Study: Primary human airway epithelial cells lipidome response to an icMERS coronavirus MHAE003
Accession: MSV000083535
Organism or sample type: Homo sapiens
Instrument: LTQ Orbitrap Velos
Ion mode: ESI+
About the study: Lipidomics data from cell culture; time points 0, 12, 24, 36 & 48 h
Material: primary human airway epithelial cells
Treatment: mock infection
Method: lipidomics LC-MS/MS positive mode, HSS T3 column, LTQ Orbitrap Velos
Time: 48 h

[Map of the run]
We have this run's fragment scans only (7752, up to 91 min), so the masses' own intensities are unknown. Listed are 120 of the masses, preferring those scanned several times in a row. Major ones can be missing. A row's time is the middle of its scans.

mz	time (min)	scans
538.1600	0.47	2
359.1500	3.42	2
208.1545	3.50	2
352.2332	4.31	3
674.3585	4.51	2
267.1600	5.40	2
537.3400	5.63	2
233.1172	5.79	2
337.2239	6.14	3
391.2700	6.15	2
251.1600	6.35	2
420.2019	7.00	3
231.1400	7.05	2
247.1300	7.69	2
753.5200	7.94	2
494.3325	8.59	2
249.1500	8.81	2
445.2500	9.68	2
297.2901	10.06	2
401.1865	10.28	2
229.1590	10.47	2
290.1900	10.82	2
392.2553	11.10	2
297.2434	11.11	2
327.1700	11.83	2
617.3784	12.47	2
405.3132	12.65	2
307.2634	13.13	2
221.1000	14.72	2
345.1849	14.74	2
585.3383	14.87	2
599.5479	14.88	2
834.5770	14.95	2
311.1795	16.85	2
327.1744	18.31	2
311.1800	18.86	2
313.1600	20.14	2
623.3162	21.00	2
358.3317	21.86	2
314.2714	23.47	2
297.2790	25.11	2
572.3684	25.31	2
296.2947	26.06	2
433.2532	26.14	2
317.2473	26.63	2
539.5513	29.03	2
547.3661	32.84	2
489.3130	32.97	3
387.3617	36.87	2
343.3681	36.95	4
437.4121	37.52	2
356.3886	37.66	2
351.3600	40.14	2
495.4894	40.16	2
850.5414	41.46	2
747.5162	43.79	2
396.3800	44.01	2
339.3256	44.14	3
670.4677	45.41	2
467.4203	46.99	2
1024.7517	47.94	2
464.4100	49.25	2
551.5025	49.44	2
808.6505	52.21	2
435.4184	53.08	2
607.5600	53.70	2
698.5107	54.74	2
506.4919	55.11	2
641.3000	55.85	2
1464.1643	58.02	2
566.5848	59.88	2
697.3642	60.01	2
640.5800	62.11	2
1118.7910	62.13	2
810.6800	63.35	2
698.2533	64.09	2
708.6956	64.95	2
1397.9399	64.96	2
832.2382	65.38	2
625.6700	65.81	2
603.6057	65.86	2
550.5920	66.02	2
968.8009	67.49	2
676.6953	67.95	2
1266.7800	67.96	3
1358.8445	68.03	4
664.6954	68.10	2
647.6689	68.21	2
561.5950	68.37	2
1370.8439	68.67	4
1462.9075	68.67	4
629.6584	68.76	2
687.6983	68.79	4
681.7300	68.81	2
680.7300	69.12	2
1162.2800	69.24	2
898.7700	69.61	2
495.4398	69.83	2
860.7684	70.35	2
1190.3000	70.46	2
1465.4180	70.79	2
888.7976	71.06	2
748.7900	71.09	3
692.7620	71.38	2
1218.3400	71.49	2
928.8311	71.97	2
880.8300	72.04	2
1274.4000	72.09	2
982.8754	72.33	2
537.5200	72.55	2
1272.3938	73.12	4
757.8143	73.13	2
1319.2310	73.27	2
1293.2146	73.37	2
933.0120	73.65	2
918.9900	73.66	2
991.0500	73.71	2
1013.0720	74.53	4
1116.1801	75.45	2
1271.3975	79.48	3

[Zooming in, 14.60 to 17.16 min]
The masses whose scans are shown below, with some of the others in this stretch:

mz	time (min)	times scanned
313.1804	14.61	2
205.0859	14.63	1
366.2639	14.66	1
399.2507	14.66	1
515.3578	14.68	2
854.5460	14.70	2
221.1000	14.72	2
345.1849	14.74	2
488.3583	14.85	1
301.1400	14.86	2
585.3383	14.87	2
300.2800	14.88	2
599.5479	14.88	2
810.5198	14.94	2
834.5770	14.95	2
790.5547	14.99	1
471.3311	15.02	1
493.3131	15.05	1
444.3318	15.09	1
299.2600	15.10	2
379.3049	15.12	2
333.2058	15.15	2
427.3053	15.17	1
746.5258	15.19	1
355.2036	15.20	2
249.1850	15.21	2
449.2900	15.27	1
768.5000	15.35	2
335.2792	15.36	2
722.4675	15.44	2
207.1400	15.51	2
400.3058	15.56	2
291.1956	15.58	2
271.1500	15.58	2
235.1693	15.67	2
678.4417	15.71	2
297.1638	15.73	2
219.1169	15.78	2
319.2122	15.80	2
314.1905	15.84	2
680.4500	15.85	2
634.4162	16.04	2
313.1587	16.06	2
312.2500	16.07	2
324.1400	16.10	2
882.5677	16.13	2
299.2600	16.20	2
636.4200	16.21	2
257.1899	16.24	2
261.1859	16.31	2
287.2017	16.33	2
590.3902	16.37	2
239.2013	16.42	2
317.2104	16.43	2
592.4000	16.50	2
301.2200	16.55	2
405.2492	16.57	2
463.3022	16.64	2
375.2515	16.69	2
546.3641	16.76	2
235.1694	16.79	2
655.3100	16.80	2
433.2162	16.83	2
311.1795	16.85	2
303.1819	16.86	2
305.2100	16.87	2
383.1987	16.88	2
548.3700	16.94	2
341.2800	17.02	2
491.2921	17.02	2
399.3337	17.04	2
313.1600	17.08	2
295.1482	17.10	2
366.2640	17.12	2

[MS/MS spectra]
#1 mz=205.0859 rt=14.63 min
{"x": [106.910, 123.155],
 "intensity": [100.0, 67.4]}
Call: Best ion formula, uncertain: C12H13O3+. This scan alone may not settle the call.

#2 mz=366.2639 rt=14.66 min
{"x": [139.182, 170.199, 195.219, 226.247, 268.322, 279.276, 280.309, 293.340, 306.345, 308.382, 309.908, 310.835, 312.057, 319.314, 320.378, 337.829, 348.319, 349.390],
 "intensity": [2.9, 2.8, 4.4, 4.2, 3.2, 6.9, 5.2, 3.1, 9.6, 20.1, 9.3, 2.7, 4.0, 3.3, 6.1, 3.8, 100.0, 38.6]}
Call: Best ion formula, uncertain: C21H36NO4+. This scan alone may not settle the call. Much of the strong signal is not assigned to this ion.

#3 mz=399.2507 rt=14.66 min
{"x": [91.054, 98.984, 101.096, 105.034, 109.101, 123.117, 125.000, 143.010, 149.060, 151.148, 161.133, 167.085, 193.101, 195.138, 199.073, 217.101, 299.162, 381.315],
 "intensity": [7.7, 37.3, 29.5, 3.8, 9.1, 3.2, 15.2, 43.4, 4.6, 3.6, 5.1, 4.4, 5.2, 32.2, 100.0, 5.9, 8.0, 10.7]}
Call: [M+H]+ of C18H39O7P, probably Tri(butoxyethyl)phosphate, CCCCOCCOP(=O)(OCCOCCCC)OCCOCCCC. Class: Organic phosphoric acids and derivatives.
Fragment ions: 299.162 C12H28O6P+ (*OP(=O)(OCCOCCCC)OCCOCCCC); 199.073 C6H16O5P+; 195.138 C12H19O2+; 167.085 C13H11+; 161.133 C12H17+; 149.060 C9H9O2+; 143.010 C2H8O5P+; 125.000 C2H6O4P+; 109.101 C8H13+; 101.096 C6H13O+ (*CCOCCCC); 98.984 H4O4P+; 91.054 C7H7+
Possible structures for C18H39O7P [M+H]+ (probability): 78% Tri(butoxyethyl)phosphate, CCCCOCCOP(=O)(OCCOCCCC)OCCOCCCC; 8% tris[1-(2-methylpropoxy)ethyl] phosphate, CC(C)COC(C)OP(=O)(OC(C)OCC(C)C)OC(C)OCC(C)C; 4% tris[2-(2-methylpropoxy)ethyl] phosphate, CC(C)COCCOP(=O)(OCCOCC(C)C)OCCOCC(C)C; 10% not listed

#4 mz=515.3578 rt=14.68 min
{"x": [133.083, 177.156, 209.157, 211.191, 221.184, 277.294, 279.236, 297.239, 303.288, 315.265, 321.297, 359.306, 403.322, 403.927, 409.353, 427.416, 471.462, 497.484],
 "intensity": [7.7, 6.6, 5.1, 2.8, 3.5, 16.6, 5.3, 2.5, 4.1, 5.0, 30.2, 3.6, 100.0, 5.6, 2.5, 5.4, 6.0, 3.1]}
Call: [M+H]+ of C28H50O8; best candidate, uncertain: CC(C)(C)CC(C)(C)c1ccc(OCCOCCOCCOCCOCCOCCOCCO)cc1. Class: Benzene and substituted derivatives. This scan alone may not settle the call.
Fragment ions: 403.322 C26H43O3+; 303.288 C18H39O3+
Possible structures for C28H50O8 [M+H]+ (probability): 61% CC(C)(C)CC(C)(C)c1ccc(OCCOCCOCCOCCOCCOCCOCCO)cc1; 3% CCCCCCCCc1ccc(OCCOCCOCCOCCOCCOCCOCCO)cc1; 36% not listed

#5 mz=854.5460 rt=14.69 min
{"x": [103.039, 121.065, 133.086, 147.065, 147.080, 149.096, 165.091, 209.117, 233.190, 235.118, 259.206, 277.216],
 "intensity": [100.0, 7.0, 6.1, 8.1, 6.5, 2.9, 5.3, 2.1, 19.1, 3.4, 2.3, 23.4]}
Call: [M+NH4]+ of C42H76O16; a weak lead is CCCCCCCCc1ccc(OCCOCCOCCOCCOCCOCCOCCOCCOCCOCCOCCOCCOCCOCC(=O)O)cc1 or something close to it.
Fragment ions: 277.216 C18H29O2+; 233.190 C16H25O+; 165.091 C10H13O2+; 147.080 C10H11O+; 147.065 C6H11O4+; 133.086 C6H13O3+; 121.065 C8H9O+; 103.039 C4H7O3+

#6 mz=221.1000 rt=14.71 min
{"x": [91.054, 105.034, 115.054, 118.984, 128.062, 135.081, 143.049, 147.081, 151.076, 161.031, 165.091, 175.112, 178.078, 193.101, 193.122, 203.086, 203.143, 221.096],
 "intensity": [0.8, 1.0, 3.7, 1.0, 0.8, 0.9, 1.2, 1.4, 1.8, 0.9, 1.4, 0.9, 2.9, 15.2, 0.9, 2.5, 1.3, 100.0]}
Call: Low-mass fragments fit 115.054 C9H7+, 91.054 C7H7+.

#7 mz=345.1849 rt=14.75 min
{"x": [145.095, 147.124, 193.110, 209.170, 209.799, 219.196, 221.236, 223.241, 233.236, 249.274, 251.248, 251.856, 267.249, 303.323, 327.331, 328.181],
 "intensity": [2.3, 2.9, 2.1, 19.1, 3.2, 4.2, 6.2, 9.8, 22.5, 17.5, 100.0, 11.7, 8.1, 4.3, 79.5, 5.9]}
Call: Best ion formula, uncertain: C24H25O2+. This scan alone may not settle the call. Much of the strong signal is not assigned to this ion.

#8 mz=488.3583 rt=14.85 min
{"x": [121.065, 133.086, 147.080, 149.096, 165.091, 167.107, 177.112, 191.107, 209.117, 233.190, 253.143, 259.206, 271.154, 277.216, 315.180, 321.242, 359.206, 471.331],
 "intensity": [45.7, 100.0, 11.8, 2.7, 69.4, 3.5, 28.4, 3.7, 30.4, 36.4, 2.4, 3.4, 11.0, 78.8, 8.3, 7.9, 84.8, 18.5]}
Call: [M+NH4]+ of C26H46O7, probably CC(C)(C)CC(C)(C)c1ccc(OCCOCCOCCOCCOCCOCCO)cc1. Class: Benzene and substituted derivatives.
Fragment ions: 471.331 C26H47O7+ (NH3 lost); 359.206 C18H31O7+ (*c1ccc(OCCOCCOCCOCCOCCOCCO)cc1); 315.180 C16H27O6+; 271.154 C14H23O5+; 233.190 C16H25O+ (*CCOc1ccc(C(C)(C)CC(C)(C)C)cc1); 209.117 C12H17O3+; 165.091 C10H13O2+; 147.080 C10H11O+; 121.065 C8H9O+
Possible structures for C26H46O7 [M+NH4]+ (probability): 73% CC(C)(C)CC(C)(C)c1ccc(OCCOCCOCCOCCOCCOCCO)cc1; 27% not listed

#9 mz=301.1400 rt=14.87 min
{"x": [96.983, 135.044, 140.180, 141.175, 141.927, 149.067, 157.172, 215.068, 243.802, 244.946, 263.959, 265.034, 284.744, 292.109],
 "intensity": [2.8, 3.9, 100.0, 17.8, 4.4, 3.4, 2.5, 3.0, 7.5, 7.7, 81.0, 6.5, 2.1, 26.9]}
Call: Best ion formula, uncertain: C16H22NaO4+. This scan alone may not settle the call. Much of the strong signal is not assigned to this ion.

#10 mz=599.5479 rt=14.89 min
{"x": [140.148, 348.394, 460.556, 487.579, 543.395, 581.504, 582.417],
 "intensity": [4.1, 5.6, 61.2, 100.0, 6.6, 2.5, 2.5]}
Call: Composition C35H67N8+; not identified further. This scan alone may not settle the call. Much of the strong signal is not assigned to this ion.

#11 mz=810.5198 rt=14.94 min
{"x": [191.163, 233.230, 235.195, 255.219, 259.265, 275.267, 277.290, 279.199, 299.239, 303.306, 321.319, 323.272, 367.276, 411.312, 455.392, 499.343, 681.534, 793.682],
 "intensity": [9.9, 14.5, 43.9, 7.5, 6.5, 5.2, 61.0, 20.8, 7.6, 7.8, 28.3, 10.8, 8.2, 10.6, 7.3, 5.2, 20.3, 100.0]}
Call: Composition C40H76NO15+; not identified further. This scan alone may not settle the call.

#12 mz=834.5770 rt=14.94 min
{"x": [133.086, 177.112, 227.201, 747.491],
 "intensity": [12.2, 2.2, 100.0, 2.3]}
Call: [M+NH4]+ of C40H80O16; a weak lead is CCCCCCCCCCCC(=O)OCCOCCOCCOCCOCCOCCOCCOCCOCCOCCOCCOCCOCCOCCO or something close to it.
Fragment ions: 227.201 C14H27O2+; 133.086 C6H13O3+

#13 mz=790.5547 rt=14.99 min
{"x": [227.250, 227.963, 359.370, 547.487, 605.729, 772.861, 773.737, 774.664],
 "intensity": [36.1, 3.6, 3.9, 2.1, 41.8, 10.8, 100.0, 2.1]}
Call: Best ion formula, uncertain: C38H80NO15+. This scan alone may not settle the call. Much of the strong signal is not assigned to this ion.

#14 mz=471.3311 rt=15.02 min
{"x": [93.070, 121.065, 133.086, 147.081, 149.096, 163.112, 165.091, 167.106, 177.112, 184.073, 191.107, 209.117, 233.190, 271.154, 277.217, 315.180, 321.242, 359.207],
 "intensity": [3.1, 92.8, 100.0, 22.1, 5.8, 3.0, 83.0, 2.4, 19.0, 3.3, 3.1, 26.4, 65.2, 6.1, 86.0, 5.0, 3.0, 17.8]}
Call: [M+H]+ of C26H46O7; best candidate, uncertain: CC(C)(C)CC(C)(C)c1ccc(OCCOCCOCCOCCOCCOCCO)cc1. Class: Benzene and substituted derivatives.
Fragment ions: 359.207 C18H31O7+; 315.180 C16H27O6+; 277.217 C18H29O2+; 271.154 C14H23O5+; 233.190 C16H25O+; 209.117 C12H17O3+; 165.091 C10H13O2+; 149.096 C10H13O+; 147.081 C10H11O+; 121.065 C8H9O+
Possible structures for C26H46O7 [M+H]+ (probability): 67% CC(C)(C)CC(C)(C)c1ccc(OCCOCCOCCOCCOCCOCCO)cc1; 33% not listed

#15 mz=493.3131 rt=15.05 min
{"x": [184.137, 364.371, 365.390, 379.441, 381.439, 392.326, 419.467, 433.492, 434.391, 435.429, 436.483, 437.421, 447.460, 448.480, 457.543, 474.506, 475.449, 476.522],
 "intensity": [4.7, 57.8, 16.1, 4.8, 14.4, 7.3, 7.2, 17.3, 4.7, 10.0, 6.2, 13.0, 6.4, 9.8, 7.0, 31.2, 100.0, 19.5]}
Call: Appears at about the same time as scan 14, and together they fit one molecule, C26H46O7, as [M+H]+ there and [M+Na]+ here. That would make the ion C26H46NaO7+.

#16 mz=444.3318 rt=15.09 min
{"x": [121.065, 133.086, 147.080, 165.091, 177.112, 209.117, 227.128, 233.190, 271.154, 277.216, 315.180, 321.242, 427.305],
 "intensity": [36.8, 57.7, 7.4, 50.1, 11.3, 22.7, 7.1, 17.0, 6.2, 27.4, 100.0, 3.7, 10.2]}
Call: [M+NH4]+ of C24H42O6, probably CC(C)(C)CC(C)(C)c1ccc(OCCOCCOCCOCCOCCO)cc1.
Fragment ions: 427.305 C24H43O6+ (NH3 lost); 315.180 C16H27O6+ (*c1ccc(OCCOCCOCCOCCOCCO)cc1); 271.154 C14H23O5+; 233.190 C16H25O+ (*CCOc1ccc(C(C)(C)CC(C)(C)C)cc1); 227.128 C12H19O4+; 209.117 C12H17O3+; 165.091 C10H13O2+; 147.080 C10H11O+; 121.065 C8H9O+
Possible structures for C24H42O6 [M+NH4]+ (probability): 71% CC(C)(C)CC(C)(C)c1ccc(OCCOCCOCCOCCOCCO)cc1; 4% CCCCCC(C)(C)c1ccc(OCCOCCOCCOCCOCCO)cc1; 25% not listed

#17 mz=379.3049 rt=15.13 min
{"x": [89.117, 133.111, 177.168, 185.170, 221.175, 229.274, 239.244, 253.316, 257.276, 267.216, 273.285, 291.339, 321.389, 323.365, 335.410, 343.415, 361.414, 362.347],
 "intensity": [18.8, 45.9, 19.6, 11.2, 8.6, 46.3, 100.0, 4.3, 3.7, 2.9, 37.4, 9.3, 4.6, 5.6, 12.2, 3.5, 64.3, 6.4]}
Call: Composition C20H43O6+; not identified further. This scan alone may not settle the call. Much of the strong signal is not assigned to this ion.

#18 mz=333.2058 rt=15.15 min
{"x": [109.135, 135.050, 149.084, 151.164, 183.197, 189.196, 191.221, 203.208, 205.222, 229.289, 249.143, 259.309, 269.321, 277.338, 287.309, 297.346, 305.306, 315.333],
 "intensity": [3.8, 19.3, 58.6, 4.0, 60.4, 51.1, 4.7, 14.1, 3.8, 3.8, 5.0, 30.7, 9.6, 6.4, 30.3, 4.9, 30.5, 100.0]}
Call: Composition C20H29O4+; not identified further. This scan alone may not settle the call. Much of the strong signal is not assigned to this ion.

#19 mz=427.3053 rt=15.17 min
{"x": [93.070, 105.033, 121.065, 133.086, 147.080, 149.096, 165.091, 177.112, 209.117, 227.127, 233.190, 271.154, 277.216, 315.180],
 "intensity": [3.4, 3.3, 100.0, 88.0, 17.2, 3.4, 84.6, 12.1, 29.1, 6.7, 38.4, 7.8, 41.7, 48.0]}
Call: Appears at about the same time as scan 16, and the two masses fit one molecule, C24H42O6, as [M+NH4]+ there and [M+H]+ here. [M+H]+ of C24H42O6; best candidate, uncertain: CC(C)(C)CC(C)(C)c1ccc(OCCOCCOCCOCCOCCO)cc1. Class: Benzene and substituted derivatives.
Fragment ions: 315.180 C16H27O6+; 277.216 C18H29O2+; 271.154 C14H23O5+; 233.190 C16H25O+; 227.127 C12H19O4+; 209.117 C12H17O3+; 165.091 C10H13O2+; 147.080 C10H11O+; 121.065 C8H9O+
Possible structures for C24H42O6 [M+H]+ (probability): 69% CC(C)(C)CC(C)(C)c1ccc(OCCOCCOCCOCCOCCO)cc1; 4% CCCCCC(C)(C)c1ccc(OCCOCCOCCOCCOCCO)cc1; 27% not listed

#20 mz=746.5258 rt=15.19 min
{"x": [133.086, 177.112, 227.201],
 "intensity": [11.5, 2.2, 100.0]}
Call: [M+NH4]+ of C36H72O14; a weak lead is CCCCCCCCCCCC(=O)OCCOCCOCCOCCOCCOCCOCCOCCOCCOCCOCCOCCO or something close to it.
Fragment ions: 227.201 C14H27O2+; 133.086 C6H13O3+

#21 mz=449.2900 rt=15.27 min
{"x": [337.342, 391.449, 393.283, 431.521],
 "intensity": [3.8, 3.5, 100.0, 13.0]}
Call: Best ion formula, uncertain: C24H42NaO6+. Another ion of the same compound would help confirm this. Much of the strong signal is not assigned to this ion.

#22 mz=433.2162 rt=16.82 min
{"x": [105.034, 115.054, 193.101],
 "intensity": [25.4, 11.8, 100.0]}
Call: Low-mass fragments fit 115.054 C9H7+. Ranked ion formulas (unconfirmed): C31H29O2+ 0.30; C19H33N2O9+ 0.10.

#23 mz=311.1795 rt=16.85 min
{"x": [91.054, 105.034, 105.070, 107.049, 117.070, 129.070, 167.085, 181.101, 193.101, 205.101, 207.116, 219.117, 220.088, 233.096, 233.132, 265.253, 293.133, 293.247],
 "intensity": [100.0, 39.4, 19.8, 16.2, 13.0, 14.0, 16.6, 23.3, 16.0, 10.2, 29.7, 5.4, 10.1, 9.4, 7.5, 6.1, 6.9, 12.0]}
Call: Low-mass fragments fit 129.070 C10H9+, 117.070 C9H9+, 105.070 C8H9+, 91.054 C7H7+. Often a marker: 91.054 (benzyl or tropylium); isomers are possible. Ranked ion formulas (unconfirmed): C21H24FO+ 0.39.

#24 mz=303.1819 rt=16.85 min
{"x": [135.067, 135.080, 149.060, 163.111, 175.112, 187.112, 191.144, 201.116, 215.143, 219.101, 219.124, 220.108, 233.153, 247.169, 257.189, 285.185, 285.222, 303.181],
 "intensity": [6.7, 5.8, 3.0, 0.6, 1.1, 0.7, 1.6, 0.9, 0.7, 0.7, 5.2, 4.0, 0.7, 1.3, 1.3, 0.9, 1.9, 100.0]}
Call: Ranked ion formulas (unconfirmed): C16H23N4O2+ 0.19.

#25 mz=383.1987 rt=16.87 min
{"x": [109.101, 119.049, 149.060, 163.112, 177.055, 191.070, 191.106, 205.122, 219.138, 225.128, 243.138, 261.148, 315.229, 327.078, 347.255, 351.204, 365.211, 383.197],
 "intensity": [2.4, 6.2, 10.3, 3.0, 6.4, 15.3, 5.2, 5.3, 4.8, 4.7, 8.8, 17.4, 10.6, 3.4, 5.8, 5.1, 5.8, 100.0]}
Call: C22H27N2O4+; most likely C22H26N2O4 as [M+H]+. No structure assigned.
Fragment ions: 383.197 C22H27N2O4+ (precursor); 261.148 C16H21O3+; 243.138 C16H19O2+; 225.128 C16H17O+; 219.138 C14H19O2+; 205.122 C13H17O2+; 191.106 C12H15O2+; 191.070 C11H11O3+; 177.055 C10H9O3+; 163.112 C11H15O+; 149.060 C9H9O2+; 119.049 C8H7O+; 109.101 C8H13+

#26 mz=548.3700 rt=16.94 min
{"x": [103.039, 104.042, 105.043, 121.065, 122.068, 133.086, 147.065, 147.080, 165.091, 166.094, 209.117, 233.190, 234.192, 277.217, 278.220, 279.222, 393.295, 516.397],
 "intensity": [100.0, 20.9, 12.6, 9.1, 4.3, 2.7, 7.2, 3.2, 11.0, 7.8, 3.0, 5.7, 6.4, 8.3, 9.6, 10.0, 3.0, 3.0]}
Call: Best ion formula, uncertain: C28H55NO7P+. This scan alone may not settle the call.
Fragment ions: 277.217 C18H29O2+; 233.190 C16H25O+; 165.091 C10H13O2+; 147.065 C6H11O4+; 121.065 C8H9O+; 103.039 C4H7O3+

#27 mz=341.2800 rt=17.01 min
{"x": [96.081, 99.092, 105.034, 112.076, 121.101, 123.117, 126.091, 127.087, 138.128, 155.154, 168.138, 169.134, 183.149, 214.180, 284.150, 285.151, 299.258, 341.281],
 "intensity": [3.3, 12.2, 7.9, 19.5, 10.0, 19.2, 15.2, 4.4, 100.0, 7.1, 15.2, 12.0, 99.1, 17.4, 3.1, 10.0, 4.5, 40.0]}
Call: Best ion formula, uncertain: C19H37N2O3+.
Fragment ions: 341.281 C19H37N2O3+ (precursor); 299.258 C18H35O3+ (CH2N2 lost); 214.180 C12H24NO2+; 183.149 C10H19N2O+; 169.134 C9H17N2O+; 168.138 C10H18NO+; 155.154 C9H19N2+; 138.128 C9H16N+; 127.087 C6H11N2O+; 126.091 C7H12NO+; 123.117 C9H15+; 121.101 C9H13+; 112.076 C6H10NO+; 105.034 C7H5O+; 99.092 C5H11N2+

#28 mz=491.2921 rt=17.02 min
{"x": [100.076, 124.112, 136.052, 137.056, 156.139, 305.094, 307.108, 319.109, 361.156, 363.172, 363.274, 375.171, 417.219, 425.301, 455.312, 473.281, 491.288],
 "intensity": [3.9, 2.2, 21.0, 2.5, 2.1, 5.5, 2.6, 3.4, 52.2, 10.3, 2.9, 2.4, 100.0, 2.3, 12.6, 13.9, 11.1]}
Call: Neutral losses: H2O to 473.281. Ranked ion formulas (unconfirmed): C30H39N2O4+ 0.29.

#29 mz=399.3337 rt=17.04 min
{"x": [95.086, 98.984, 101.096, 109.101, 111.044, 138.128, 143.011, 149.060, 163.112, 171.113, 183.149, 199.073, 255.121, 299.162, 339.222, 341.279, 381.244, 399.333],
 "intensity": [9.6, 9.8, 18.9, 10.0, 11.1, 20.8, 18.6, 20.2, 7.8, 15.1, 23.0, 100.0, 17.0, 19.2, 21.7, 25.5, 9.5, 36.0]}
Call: Low-mass fragments fit 138.128 C9H16N+, 109.101 C8H13+, 95.086 C7H11+.

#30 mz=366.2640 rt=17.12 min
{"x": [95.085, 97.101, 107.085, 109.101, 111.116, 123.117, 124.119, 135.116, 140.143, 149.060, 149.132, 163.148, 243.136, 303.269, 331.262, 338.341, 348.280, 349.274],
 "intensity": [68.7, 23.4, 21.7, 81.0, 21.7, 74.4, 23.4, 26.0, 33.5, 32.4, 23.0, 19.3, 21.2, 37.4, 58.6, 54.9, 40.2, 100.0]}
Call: Composition C21H36NO4+; not identified further. This scan alone may not settle the call.

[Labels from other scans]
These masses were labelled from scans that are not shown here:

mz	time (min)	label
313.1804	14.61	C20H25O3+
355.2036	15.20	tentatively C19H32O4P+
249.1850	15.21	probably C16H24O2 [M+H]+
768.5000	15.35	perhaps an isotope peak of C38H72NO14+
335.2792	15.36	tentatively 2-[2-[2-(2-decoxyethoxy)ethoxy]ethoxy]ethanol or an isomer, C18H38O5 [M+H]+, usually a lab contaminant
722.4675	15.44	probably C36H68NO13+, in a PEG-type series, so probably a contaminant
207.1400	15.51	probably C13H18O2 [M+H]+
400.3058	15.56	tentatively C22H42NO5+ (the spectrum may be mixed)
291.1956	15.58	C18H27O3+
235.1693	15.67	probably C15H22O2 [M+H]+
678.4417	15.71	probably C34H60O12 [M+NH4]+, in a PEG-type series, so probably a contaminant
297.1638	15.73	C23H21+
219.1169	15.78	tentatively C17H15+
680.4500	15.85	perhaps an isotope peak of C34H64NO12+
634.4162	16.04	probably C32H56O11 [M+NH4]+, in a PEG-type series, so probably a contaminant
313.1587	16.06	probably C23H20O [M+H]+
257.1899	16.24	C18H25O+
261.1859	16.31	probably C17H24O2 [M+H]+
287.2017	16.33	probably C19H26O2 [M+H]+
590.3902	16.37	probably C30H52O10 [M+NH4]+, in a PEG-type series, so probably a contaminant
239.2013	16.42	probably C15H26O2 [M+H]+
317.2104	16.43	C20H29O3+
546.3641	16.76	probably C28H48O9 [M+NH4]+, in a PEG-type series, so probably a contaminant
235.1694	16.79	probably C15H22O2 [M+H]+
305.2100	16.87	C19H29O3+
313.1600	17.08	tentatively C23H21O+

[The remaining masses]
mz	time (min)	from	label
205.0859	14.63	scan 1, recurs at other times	tentatively C12H13O3+ (perhaps background, or a peak's tail)
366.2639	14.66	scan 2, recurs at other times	tentatively C21H36NO4+ (the spectrum may be mixed) (perhaps background, or a peak's tail)
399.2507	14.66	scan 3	likely Tri(butoxyethyl)phosphate, C18H39O7P [M+H]+, usually a lab contaminant
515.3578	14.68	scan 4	tentatively CC(C)(C)CC(C)(C)c1ccc(OCCOCCOCCOCCOCCOCCOCCO)cc1, C28H50O8 [M+H]+, usually a lab contaminant
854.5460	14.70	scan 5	tentatively CCCCCCCCc1ccc(OCCOCCOCCOCCOCCOCCOCCOCCOCCOCCOCCOCCOCCOCC(=O)O)cc1 or an isomer, C42H76O16 [M+NH4]+, usually a lab contaminant
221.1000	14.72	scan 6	unknown
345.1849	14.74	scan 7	tentatively C24H25O2+ (the spectrum may be mixed)
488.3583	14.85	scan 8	likely CC(C)(C)CC(C)(C)c1ccc(OCCOCCOCCOCCOCCOCCO)cc1, C26H46O7 [M+NH4]+, usually a lab contaminant
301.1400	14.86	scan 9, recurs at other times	tentatively C16H22NaO4+ (the spectrum may be mixed) (perhaps background, or a peak's tail)
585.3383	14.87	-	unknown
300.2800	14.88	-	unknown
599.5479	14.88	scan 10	probably C35H67N8+ (the spectrum may be mixed)
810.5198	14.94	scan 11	probably C40H76NO15+
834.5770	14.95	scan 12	tentatively CCCCCCCCCCCC(=O)OCCOCCOCCOCCOCCOCCOCCOCCOCCOCCOCCOCCOCCOCCO or an isomer, C40H80O16 [M+NH4]+, usually a lab contaminant
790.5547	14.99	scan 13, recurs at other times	tentatively C38H80NO15+ (the spectrum may be mixed) (perhaps background, or a peak's tail)
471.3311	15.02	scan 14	tentatively CC(C)(C)CC(C)(C)c1ccc(OCCOCCOCCOCCOCCOCCO)cc1, C26H46O7 [M+H]+, usually a lab contaminant
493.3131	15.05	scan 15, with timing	probably [M+Na]+ of the molecule that gives 471.3311 (C26H46O7), usually a lab contaminant
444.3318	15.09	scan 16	likely CC(C)(C)CC(C)(C)c1ccc(OCCOCCOCCOCCOCCO)cc1, C24H42O6 [M+NH4]+, usually a lab contaminant
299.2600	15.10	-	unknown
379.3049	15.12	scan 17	probably C20H43O6+ (the spectrum may be mixed)
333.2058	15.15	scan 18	probably C20H29O4+ (the spectrum may be mixed)
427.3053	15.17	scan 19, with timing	probably [M+H]+ of the molecule that gives 444.3318 (likely CC(C)(C)CC(C)(C)c1ccc(OCCOCCOCCOCCOCCO)cc1), usually a lab contaminant
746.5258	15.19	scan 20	tentatively CCCCCCCCCCCC(=O)OCCOCCOCCOCCOCCOCCOCCOCCOCCOCCOCCOCCO or an isomer, C36H72O14 [M+NH4]+, usually a lab contaminant
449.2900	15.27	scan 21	tentatively C24H42NaO6+ (the spectrum may be mixed)
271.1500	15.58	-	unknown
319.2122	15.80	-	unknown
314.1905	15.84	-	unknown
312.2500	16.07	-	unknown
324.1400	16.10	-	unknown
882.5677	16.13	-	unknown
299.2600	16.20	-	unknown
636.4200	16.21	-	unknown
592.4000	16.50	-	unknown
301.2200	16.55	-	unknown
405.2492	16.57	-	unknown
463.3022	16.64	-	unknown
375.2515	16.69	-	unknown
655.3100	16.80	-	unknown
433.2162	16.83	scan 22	unknown
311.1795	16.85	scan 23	unknown
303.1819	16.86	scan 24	unknown
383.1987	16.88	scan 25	probably C22H26N2O4 [M+H]+
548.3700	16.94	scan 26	tentatively C28H55NO7P+
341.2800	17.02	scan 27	tentatively C19H37N2O3+
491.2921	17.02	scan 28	unknown
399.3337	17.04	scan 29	unknown
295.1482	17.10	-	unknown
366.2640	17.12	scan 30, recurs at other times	probably C21H36NO4+ (perhaps background, or a peak's tail)

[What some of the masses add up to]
- At 15.02 min, 2 masses probably come from one molecule, tentatively CC(C)(C)CC(C)(C)c1ccc(OCCOCCOCCOCCOCCOCCO)cc1 (C26H46O7), usually a lab contaminant: 471.3311 [M+H]+ and 493.3131 [M+Na]+.
- At 15.09 min, 2 masses probably come from one molecule, likely CC(C)(C)CC(C)(C)c1ccc(OCCOCCOCCOCCOCCO)cc1 (C24H42O6), usually a lab contaminant: 444.3318 [M+NH4]+ and 427.3053 [M+H]+.